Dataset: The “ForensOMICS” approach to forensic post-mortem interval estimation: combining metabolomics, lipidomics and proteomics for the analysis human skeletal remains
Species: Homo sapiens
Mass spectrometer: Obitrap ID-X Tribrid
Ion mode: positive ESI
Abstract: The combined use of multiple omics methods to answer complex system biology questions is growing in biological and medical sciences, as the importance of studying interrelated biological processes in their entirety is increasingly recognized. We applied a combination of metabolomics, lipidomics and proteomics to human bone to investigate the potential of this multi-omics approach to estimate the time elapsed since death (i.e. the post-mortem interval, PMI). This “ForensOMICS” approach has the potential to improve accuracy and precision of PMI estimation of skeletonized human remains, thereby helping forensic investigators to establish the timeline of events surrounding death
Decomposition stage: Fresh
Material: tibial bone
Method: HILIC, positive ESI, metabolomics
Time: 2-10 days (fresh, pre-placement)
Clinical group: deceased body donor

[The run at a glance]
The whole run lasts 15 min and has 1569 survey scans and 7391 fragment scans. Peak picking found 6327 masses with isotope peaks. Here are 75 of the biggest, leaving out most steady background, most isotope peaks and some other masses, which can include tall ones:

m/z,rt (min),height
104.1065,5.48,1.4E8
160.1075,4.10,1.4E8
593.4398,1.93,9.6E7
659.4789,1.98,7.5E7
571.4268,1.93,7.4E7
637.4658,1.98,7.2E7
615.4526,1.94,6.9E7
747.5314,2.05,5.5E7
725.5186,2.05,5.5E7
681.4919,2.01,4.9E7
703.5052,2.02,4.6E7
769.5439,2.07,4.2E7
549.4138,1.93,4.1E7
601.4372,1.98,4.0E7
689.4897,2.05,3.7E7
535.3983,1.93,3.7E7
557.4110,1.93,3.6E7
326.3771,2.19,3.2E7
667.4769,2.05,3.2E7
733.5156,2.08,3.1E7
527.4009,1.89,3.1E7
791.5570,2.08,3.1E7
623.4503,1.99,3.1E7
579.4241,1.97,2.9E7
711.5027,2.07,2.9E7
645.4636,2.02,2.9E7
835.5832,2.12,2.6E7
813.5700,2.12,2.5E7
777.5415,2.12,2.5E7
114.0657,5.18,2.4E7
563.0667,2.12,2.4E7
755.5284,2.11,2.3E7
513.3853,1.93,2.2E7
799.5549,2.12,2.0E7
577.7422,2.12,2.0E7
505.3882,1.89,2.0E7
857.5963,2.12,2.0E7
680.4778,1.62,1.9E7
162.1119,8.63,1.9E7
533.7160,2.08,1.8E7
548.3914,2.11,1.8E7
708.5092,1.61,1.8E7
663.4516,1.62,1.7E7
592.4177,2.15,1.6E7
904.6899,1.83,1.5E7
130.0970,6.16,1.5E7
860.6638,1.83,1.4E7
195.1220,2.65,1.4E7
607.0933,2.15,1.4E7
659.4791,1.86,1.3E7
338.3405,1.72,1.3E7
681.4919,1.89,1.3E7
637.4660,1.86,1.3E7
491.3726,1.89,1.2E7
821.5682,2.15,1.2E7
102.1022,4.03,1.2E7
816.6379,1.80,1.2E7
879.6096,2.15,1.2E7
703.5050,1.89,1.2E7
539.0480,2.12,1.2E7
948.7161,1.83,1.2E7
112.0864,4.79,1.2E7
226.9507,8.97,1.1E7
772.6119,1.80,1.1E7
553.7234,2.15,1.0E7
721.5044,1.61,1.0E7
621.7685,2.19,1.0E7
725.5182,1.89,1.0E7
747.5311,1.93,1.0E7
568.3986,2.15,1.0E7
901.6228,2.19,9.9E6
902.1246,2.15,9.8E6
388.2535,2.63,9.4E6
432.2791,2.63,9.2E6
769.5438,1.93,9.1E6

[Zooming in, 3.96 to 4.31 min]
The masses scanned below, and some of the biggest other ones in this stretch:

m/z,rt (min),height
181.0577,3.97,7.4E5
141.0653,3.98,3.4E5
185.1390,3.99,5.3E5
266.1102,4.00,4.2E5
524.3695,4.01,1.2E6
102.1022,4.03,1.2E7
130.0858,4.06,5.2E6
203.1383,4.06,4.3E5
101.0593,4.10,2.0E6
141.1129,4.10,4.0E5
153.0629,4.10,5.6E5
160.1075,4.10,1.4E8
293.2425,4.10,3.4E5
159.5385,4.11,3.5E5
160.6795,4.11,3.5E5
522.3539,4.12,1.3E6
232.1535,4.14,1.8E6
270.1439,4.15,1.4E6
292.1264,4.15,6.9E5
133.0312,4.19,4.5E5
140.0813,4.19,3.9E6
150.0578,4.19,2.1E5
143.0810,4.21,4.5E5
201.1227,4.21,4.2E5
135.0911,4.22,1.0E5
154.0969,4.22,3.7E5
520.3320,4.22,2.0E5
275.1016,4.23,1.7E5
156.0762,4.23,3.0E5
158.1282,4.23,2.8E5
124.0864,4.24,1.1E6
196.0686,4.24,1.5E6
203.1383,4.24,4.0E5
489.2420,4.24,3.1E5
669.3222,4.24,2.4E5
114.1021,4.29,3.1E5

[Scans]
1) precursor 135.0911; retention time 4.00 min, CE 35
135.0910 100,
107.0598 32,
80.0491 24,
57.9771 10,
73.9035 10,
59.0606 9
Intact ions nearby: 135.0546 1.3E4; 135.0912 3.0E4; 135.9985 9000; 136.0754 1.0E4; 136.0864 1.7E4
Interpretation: Likely formula C8H10N2 ([M+H]+, ion C8H11N2+). (p = 0.85).
Peak formulas, by exact mass:
- 59.0606 C2H7N2+ loss of C6H4
- 80.0491 C5H6N+ loss of C3H5N
- 107.0598 C6H7N2+ loss of C2H4
- 135.0910 C8H11N2+ (precursor)
Ranked candidates for C8H10N2 [M+H]+:
- 6,7-Dihydro-5-methyl-5H-cyclopenta[b]pyrazine, CC1CCc2nccnc21, p=0.34
- other, p=0.66

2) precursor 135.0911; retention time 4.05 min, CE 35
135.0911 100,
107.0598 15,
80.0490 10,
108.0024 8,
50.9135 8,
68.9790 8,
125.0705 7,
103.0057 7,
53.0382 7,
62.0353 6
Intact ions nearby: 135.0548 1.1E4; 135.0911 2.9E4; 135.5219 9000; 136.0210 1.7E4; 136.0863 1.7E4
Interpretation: Likely formula C8H10N2 ([M+H]+, ion C8H11N2+).

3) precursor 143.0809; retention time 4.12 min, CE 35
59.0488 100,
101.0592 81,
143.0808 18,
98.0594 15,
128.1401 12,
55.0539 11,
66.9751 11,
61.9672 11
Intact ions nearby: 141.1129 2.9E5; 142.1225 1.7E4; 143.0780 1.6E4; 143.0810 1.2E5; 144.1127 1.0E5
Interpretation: Likely formula C6H10N2O2 ([M+H]+, ion C6H11N2O2+). (p = 0.95).
Peak formulas, by exact mass:
- 55.0539 C4H7+ loss of C2H4N2O2
- 59.0488 C3H7O+ loss of C3H4N2O
- 98.0594 C5H8NO+ loss of CH3NO
- 101.0592 C5H9O2+ loss of CH2N2
- 143.0808 C6H11N2O2+ (precursor)

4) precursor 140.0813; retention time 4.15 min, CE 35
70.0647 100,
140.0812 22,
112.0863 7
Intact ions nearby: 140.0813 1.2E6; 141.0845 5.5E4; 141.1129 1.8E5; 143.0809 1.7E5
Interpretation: Likely formula C6H9N3O ([M+H]+, ion C6H10N3O+). (p = 0.71).
Peak formulas, by exact mass:
- 70.0647 C4H8N+ loss of C2H2N2O
- 112.0863 C5H10N3+ loss of CO
- 140.0812 C6H10N3O+ (precursor)

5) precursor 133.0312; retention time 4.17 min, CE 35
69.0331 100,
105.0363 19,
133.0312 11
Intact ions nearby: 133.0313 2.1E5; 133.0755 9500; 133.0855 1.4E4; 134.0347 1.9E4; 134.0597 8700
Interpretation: Best ion formula, uncertain: C5H9O2S+. (p = 0.81).
Peak formulas, by exact mass:
- 69.0331 C4H5O+ loss of CH4OS
- 105.0363 C4H9OS+ loss of CO
- 133.0312 C5H9O2S+ (precursor)

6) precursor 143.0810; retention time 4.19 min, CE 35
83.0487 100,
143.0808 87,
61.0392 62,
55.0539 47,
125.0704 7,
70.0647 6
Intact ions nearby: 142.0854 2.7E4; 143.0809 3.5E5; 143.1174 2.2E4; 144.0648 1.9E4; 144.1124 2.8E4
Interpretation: Ion formula C6H11N2O2+; adduct and structure open. (p = 1.00).
Peak formulas, by exact mass:
- 55.0539 C4H7+ loss of C2H4N2O2
- 70.0647 C4H8N+ loss of C2H3NO2
- 83.0487 C5H7O+ loss of CH4N2O
- 125.0704 C6H9N2O+ loss of H2O
- 143.0808 C6H11N2O2+ (precursor)

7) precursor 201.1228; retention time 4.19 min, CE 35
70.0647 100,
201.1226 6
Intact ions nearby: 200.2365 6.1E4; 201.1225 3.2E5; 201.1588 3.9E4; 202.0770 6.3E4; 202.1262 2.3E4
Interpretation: Ion formula C9H17N2O3+; adduct and structure open. (p = 0.96).
Peak formulas, by exact mass:
- 70.0647 C4H8N+
- 201.1226 C9H17N2O3+ (precursor)

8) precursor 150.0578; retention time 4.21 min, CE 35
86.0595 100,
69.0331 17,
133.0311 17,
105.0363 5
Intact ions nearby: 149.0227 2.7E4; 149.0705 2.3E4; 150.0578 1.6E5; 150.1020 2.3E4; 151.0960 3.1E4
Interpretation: Likely formula C5H11NO2S ([M+H]+, ion C5H12NO2S+). (p = 0.96).
Peak formulas, by exact mass:
- 69.0331 C4H5O+
- 86.0595 C4H8NO+ loss of CH4OS
- 105.0363 C4H9OS+ loss of CH3NO
- 133.0311 C5H9O2S+ loss of NH3
Ranked candidates for C5H11NO2S [M+H]+:
- 4-methylsulfinylbutanamide, CS(=O)CCCC(N)=O, p=0.11
- other, p=0.89

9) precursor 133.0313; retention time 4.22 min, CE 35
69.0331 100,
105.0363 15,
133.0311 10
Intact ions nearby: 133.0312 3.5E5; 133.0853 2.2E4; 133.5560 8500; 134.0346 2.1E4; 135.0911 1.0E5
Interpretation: Comes out with scan 8, and the two masses fit one molecule, C5H11NO2S, as [M+H]+ there and [M+H-NH3]+ here. So this ion is probably C5H9O2S+.
Peak formulas, by exact mass:
- 69.0331 C4H5O+ loss of CH4OS
- 105.0363 C4H9OS+ loss of CO
- 133.0311 C5H9O2S+ (precursor)

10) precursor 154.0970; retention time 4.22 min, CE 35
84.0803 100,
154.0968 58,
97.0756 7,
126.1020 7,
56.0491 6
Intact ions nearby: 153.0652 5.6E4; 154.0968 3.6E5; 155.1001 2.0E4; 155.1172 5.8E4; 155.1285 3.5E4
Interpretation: Likely formula C7H11N3O ([M+H]+, ion C7H12N3O+). (p = 0.87).
Peak formulas, by exact mass:
- 56.0491 C3H6N+ loss of C4H6N2O
- 84.0803 C5H10N+ loss of C2H2N2O
- 97.0756 C5H9N2+ loss of C2H3NO
- 126.1020 C6H12N3+ loss of CO
- 154.0968 C7H12N3O+ (precursor)
Ranked candidates for C7H11N3O [M+H]+:
- 3-amino-6,7,8,8a-tetrahydro-5H-imidazo[1,5-a]pyridin-1-one, NC1=NC(=O)C2CCCCN12, p=0.43
- NC1=NC(=O)N2CCCCC12 (in silico), p=0.03
- other, p=0.54

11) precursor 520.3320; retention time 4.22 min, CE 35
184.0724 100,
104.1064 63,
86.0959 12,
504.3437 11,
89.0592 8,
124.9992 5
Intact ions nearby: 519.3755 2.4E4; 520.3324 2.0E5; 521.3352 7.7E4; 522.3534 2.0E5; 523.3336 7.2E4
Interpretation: No formula scored well. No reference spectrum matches.

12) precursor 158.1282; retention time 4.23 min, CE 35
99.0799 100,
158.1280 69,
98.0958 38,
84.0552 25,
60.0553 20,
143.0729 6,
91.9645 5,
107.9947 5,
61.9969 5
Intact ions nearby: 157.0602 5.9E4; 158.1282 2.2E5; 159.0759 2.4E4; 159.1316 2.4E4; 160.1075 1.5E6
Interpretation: Likely formula C7H15N3O ([M+H]+, ion C7H16N3O+). (p = 0.93).
Peak formulas, by exact mass:
- 84.0552 C3H6N3+ loss of C4H10O
- 98.0958 C6H12N+ loss of CH4N2O
- 99.0799 C6H11O+ loss of CH5N3
- 158.1280 C7H16N3O+ (precursor)
Ranked candidates for C7H15N3O [M+H]+:
- 2-(5-oxohexyl)guanidine, CC(=O)CCCCN=C(N)N, p=0.45
- other, p=0.55

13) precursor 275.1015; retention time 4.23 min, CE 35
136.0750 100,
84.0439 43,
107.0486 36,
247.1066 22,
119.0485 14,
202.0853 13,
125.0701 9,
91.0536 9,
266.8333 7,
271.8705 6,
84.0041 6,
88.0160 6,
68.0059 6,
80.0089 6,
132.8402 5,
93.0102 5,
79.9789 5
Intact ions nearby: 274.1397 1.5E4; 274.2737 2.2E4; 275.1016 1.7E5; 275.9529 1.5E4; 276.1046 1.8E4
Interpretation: Best ion formula, uncertain: C14H15N2O4+. (p = 0.81).
Peak formulas, by exact mass:
- 84.0439 C4H6NO+
- 91.0536 C7H7+
- 107.0486 C7H7O+
- 119.0485 C8H7O+
- 125.0701 C6H9N2O+
- 136.0750 C8H10NO+
- 202.0853 C12H12NO2+ loss of C2H3NO2
- 247.1066 C13H15N2O3+ loss of CO

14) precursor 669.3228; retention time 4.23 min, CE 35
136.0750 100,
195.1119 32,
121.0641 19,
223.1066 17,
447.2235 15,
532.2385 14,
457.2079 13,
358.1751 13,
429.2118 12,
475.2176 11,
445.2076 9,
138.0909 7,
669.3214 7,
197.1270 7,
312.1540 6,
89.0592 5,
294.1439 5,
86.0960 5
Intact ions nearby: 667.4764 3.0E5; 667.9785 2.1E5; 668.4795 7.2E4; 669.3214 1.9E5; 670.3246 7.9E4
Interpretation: Best ion formula, uncertain: C33H45N6O9+. (p = 0.61).
Peak formulas, by exact mass:
- 86.0960 C5H12N+
- 121.0641 C8H9O+
- 136.0750 C8H10NO+
- 138.0909 C8H12NO+
- 195.1119 C10H15N2O2+
- 197.1270 C10H17N2O2+
- 223.1066 C11H15N2O3+
- 294.1439 C14H20N3O4+
- 312.1540 C14H22N3O5+
- 358.1751 C19H24N3O4+
- 429.2118 C22H29N4O5+
- 669.3214 C33H45N6O9+ (precursor)
Ranked candidates for C33H44N6O9 [M+H]+:
- CC(C)CC(NC(=O)C1CCC(=O)N1)C(=O)NC(CO)C(=O)NC(Cc1ccc(O)cc1)C(=O)NCC(=O)NCCc1ccc(O)cc1 (in silico), p=0.15
- other, p=0.85

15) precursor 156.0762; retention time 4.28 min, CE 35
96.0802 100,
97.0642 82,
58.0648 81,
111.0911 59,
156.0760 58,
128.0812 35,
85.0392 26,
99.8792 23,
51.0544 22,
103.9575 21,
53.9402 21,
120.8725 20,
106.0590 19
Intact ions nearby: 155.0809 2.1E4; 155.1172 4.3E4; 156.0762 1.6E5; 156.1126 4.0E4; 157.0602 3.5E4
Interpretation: Ion formula C6H10N3O2+; adduct and structure open.

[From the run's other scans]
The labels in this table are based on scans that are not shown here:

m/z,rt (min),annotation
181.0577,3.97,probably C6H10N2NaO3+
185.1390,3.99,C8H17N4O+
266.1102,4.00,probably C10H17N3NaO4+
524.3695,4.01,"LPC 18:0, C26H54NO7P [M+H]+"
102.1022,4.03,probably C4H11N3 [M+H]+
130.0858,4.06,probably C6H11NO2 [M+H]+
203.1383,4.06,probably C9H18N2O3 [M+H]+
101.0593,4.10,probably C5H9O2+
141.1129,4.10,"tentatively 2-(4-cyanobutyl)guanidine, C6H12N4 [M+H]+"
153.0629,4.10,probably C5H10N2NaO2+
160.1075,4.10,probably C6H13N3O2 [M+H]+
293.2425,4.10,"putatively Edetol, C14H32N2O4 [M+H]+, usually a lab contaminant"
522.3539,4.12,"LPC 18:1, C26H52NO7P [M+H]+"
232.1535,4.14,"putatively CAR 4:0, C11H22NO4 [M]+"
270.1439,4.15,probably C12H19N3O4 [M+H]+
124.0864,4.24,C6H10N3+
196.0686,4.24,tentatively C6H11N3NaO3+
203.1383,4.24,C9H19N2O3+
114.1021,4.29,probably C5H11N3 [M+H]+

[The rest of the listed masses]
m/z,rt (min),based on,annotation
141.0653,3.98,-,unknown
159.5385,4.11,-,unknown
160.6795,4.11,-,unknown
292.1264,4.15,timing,probably [M+Na]+ of the molecule that gives 270.1439 (C12H19N3O4)
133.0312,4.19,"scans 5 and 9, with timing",probably [M+H-NH3]+ of the molecule that gives 150.0578 (C5H11NO2S)
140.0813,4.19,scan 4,probably C6H9N3O [M+H]+
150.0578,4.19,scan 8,probably C5H11NO2S [M+H]+
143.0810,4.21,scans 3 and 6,probably C6H10N2O2 [M+H]+
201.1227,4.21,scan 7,C9H17N2O3+
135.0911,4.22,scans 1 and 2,probably C8H10N2 [M+H]+
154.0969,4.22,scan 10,probably C7H11N3O [M+H]+
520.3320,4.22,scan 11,unknown
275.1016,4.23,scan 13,tentatively C14H15N2O4+
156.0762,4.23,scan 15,probably C6H10N3O2+
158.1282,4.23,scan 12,probably C7H15N3O [M+H]+
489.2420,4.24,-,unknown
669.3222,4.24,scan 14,tentatively C33H45N6O9+

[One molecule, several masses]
- At 4.15 min, 2 masses probably come from one molecule, C12H19N3O4: 270.1439 [M+H]+ and 292.1264 [M+Na]+.
- At 4.19 min, 2 masses probably come from one molecule, C5H11NO2S: 150.0578 [M+H]+ and 133.0312 [M+H-NH3]+.